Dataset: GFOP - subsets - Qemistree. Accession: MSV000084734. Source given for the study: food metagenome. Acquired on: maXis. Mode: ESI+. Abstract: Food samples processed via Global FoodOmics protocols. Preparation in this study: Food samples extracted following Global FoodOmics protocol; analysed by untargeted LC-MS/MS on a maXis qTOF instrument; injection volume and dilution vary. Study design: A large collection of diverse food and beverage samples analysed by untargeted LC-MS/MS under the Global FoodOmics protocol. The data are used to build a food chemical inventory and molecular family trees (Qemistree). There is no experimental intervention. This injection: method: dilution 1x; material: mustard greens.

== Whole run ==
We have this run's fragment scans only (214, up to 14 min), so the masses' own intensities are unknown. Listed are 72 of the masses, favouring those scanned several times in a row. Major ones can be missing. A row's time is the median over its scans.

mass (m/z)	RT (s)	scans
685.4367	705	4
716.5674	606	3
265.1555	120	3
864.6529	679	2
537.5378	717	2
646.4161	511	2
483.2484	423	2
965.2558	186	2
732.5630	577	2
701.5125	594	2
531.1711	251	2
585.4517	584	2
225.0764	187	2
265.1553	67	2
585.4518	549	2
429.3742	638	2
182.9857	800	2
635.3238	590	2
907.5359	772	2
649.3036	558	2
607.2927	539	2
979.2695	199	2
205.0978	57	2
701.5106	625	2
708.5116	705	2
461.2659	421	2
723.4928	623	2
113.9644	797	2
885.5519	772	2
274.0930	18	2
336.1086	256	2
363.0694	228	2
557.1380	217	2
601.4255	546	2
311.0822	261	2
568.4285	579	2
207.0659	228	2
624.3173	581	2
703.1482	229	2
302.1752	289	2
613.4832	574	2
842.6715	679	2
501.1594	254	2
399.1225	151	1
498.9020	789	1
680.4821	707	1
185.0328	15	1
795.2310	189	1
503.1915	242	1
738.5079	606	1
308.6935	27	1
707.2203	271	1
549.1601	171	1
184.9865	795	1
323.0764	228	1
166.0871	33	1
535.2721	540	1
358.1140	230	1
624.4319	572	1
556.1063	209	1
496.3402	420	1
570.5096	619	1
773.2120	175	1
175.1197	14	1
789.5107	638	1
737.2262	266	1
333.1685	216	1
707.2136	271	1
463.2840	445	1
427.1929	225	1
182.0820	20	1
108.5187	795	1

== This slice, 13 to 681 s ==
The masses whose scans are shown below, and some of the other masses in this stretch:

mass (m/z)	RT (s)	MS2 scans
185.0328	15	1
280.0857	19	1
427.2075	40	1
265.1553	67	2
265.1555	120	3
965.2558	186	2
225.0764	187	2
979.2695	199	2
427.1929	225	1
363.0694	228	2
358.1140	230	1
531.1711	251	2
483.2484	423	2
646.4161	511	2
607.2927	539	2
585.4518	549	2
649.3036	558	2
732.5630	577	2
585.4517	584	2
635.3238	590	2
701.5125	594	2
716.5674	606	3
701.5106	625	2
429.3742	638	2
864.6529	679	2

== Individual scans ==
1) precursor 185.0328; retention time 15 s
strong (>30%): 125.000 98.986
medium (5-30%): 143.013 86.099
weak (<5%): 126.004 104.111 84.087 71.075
[M+K]+ of C5H10N2O3; best candidate, uncertain: Glutamine, NC(=O)CCC(N)C(=O)O. Another ion of the same compound would help confirm this. Estimated probability 0.68.
Peak formulas, by exact mass: 98.986 = C2H4KO2+ (C3H6N2O lost); 125.000 = C4H6KO2+ (CH4N2O lost)

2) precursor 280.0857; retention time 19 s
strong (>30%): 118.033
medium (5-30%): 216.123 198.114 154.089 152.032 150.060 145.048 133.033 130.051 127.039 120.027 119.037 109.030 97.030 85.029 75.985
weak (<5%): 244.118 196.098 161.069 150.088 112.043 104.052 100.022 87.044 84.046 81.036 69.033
Ion C10H18NO6S+, likely [M+H]+ of C10H17NO6S; structure open. Estimated probability 0.75.
Candidates for C10H17NO6S [M+H]+, with the chance of each: desulfosinigrin, C=CCC(=NO)SC1OC(CO)C(O)C(O)C1O (0.23); not listed (0.77)
Peak formulas, by exact mass: 75.985 = CH2NOS+; 85.029 = C4H5O2+; 109.030 = C6H5O2+; 118.033 = C4H8NOS+; 127.039 = C6H7O3+; 130.051 = C5H8NO3+; 133.033 = C5H9O2S+; 198.114 = C10H16NO3+ (H2O3S lost)

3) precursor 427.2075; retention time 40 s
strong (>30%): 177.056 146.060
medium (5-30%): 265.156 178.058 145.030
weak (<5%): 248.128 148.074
Ion C20H31N2O8+, likely [M+H]+ of C20H30N2O8; structure open. Estimated probability 0.90. Likely class: Cinnamic acids and derivatives.
Candidates for C20H30N2O8 [M+H]+, with the chance of each: COc1cc(C=CC(=O)NCCCCNCC(=O)C(O)C(O)C(O)CO)ccc1O (in silico) (0.21); not listed (0.79)
Peak formulas, by exact mass: 145.030 = C9H5O2+; 146.060 = C9H8NO+; 177.056 = C10H9O3+; 265.156 = C14H21N2O3+

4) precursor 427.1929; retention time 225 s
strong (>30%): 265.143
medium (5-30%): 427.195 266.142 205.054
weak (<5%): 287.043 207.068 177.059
Ion formula probably C19H32NaO9+. This scan alone may not settle the call. Estimated probability 0.77.
Peak formulas, by exact mass: 265.143 = C13H22NaO4+; 427.195 = C19H32NaO9+ precursor

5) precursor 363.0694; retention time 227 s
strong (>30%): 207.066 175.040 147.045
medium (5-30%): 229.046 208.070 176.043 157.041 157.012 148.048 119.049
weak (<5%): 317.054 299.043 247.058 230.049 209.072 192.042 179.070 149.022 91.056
Likely Sinapoyl malate, COc1cc(C=CC(=O)OC(CC(=O)O)C(=O)O)cc(OC)c1O (C15H16O9, [M+Na]+). Estimated probability 0.73. Likely class: Cinnamic acids and derivatives.
Candidates for C15H16O9 [M+Na]+, with the chance of each: Sinapoyl malate, COc1cc(C=CC(=O)OC(CC(=O)O)C(=O)O)cc(OC)c1O (0.73); COc1cc(C=CC(=O)OC(=O)C(O)CC(=O)O)cc(OC)c1O (0.06); not listed (0.21)
Peak formulas, by exact mass: 119.049 = C8H7O+; 147.045 = C9H7O2+ coumaroyl acylium; 157.012 = C4H6NaO5+; 175.040 = C10H7O3+; 179.070 = C10H11O3+ from *C=Cc1cc(OC)c(O)c(OC)c1; 207.066 = C11H11O4+ from *C(=O)C=Cc1cc(OC)c(O)c(OC)c1

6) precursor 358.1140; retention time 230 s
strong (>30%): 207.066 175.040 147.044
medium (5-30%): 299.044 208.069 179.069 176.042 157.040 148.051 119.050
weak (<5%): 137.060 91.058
Appears at about the same time as scan 5, and the two masses fit one molecule, C15H16O9, as [M+Na]+ there and [M+NH4]+ here. [M+NH4]+ of C15H16O9; best candidate, uncertain: Sinapoyl malate, COc1cc(C=CC(=O)OC(CC(=O)O)C(=O)O)cc(OC)c1O. Estimated probability 0.52.
Candidates, with the chance of each: Sinapoyl malate, COc1cc(C=CC(=O)OC(CC(=O)O)C(=O)O)cc(OC)c1O as [M+NH4]+ (0.52); COc1cc(C=CC(=O)OCCOCCO[N+](=O)[O-])cc(OC)c1O as [M+H]+ (in silico) (0.04); not listed (0.44)
Peak formulas, by exact mass: 119.050 = C8H7O+; 147.044 = C9H7O2+; 175.040 = C10H7O3+; 207.066 = C11H11O4+

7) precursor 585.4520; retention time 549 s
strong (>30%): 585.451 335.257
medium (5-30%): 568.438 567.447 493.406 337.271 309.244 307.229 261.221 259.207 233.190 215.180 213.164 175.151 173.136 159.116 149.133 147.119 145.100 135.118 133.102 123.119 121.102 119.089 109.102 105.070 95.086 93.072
Ion formula C37H61O5+; adduct and structure open. Estimated probability 1.00. Likely class: Glycerolipids.
Peak formulas, by exact mass: 95.086 = C7H11+; 105.070 = C8H9+; 109.102 = C8H13+; 121.102 = C9H13+; 133.102 = C10H13+; 135.118 = C10H15+; 149.133 = C11H17+; 215.180 = C16H23+; 233.190 = C16H25O+; 259.207 = C18H27O+; 261.221 = C18H29O+; 307.229 = C19H31O3+; 309.244 = C19H33O3+; 493.406 = C34H53O2+ (C3H8O3 lost); 567.447 = C37H59O4+ (H2O lost); 585.451 = C37H61O5+ precursor

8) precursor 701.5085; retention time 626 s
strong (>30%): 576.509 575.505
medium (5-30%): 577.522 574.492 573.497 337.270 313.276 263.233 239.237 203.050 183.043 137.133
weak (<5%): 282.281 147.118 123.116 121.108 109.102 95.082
Tentatively 1-palmitoyl-2-linoleoyl-glycero-3-phosphoethanol, CCCCCC=CCC=CCCCCCCCC(=O)OC(COC(=O)CCCCCCCCCCCCCCC)COP(=O)(O)OCC or a related isomer (C39H73O8P, [M+H]+). Estimated probability 0.55. Likely class: Glycerophospholipids.
Peak formulas, by exact mass: 137.133 = C10H17+; 183.043 = C5H12O5P+; 239.237 = C16H31O+; 313.276 = C19H37O3+; 575.505 = C37H67O4+; 577.522 = C37H69O4+

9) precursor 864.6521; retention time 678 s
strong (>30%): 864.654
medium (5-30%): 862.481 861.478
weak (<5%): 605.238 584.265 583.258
Ion formula C48H91NNaO10+; adduct and structure open. Another ion of the same compound would help confirm this.

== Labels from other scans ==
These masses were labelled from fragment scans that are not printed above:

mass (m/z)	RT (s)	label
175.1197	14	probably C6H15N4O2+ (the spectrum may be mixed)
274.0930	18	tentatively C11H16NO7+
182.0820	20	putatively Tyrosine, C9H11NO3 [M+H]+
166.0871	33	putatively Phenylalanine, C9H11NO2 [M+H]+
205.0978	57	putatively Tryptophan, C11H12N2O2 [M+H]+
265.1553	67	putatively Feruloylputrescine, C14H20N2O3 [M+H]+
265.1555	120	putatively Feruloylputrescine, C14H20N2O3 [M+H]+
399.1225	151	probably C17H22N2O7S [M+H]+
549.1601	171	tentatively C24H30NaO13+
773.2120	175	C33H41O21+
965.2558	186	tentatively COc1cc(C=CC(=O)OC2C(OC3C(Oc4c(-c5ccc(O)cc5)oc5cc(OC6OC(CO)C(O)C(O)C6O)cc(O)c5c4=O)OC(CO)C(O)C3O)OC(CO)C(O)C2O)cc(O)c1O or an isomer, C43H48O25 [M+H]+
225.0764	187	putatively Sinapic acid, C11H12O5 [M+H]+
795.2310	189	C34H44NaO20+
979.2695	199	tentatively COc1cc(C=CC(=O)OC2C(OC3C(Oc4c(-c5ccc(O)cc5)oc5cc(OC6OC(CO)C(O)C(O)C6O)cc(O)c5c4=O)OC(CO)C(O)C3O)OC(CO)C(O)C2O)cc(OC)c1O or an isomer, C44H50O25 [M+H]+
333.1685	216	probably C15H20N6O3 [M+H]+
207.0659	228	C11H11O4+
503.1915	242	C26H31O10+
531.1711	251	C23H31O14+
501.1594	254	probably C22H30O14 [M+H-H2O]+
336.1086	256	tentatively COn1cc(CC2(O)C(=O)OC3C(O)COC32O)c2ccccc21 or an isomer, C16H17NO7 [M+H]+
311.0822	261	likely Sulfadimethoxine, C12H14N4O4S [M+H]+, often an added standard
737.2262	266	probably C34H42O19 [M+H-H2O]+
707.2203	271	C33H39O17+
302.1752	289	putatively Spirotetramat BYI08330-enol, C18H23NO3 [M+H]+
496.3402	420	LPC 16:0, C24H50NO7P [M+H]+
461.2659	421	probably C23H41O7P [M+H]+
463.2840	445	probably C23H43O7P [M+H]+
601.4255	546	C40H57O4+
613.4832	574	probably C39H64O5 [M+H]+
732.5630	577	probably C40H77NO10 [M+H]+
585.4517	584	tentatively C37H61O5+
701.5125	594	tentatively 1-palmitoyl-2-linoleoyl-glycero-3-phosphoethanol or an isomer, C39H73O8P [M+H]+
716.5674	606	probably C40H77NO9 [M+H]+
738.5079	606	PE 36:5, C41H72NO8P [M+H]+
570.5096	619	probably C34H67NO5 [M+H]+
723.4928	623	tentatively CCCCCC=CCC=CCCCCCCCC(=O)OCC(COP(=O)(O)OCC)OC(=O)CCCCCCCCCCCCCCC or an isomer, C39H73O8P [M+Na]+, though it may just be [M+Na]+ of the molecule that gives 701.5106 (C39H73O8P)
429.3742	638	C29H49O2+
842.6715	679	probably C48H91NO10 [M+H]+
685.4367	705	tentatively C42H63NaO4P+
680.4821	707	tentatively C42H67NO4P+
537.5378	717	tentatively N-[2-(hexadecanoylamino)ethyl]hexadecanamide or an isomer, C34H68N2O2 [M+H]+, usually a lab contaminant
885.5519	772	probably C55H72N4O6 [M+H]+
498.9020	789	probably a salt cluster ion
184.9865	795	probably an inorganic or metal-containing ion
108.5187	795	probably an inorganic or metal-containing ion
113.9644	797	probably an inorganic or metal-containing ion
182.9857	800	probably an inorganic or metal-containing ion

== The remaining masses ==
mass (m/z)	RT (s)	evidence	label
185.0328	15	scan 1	tentatively Glutamine, C5H10N2O3 [M+K]+
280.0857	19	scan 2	probably C10H17NO6S [M+H]+
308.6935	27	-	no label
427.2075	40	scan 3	probably C20H30N2O8 [M+H]+
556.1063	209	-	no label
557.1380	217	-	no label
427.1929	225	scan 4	tentatively C19H32NaO9+
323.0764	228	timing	probably [M+H-H2O]+ of the molecule that gives 363.0694 (likely Sinapoyl malate)
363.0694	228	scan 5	likely Sinapoyl malate, C15H16O9 [M+Na]+
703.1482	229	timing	probably [2M+Na]+ of the molecule that gives 363.0694 (likely Sinapoyl malate)
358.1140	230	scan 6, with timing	probably [M+NH4]+ of the molecule that gives 363.0694 (likely Sinapoyl malate)
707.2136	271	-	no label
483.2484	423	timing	probably [M+Na]+ of the molecule that gives 461.2659 (C23H41O7P)
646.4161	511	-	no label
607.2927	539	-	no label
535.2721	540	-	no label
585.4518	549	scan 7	C37H61O5+
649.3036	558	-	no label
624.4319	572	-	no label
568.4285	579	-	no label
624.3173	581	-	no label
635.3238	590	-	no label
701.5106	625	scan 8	tentatively 1-palmitoyl-2-linoleoyl-glycero-3-phosphoethanol or an isomer, C39H73O8P [M+H]+
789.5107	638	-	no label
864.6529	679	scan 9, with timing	probably [M+Na]+ of the molecule that gives 842.6715 (C48H91NO10)
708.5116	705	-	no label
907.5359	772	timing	probably [M+Na]+ of the molecule that gives 885.5519 (C55H72N4O6)

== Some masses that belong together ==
- At 228 s, 4 masses probably come from one molecule, likely Sinapoyl malate (C15H16O9): 363.0694 [M+Na]+, 358.1140 [M+NH4]+, 323.0764 [M+H-H2O]+ and 703.1482 [2M+Na]+.
- At 421 s, 2 masses probably come from one molecule, C23H41O7P: 461.2659 [M+H]+ and 483.2484 [M+Na]+.
- At 679 s, 2 masses probably come from one molecule, C48H91NO10: 842.6715 [M+H]+ and 864.6529 [M+Na]+.
- At 772 s, 2 masses probably come from one molecule, C55H72N4O6: 885.5519 [M+H]+ and 907.5359 [M+Na]+.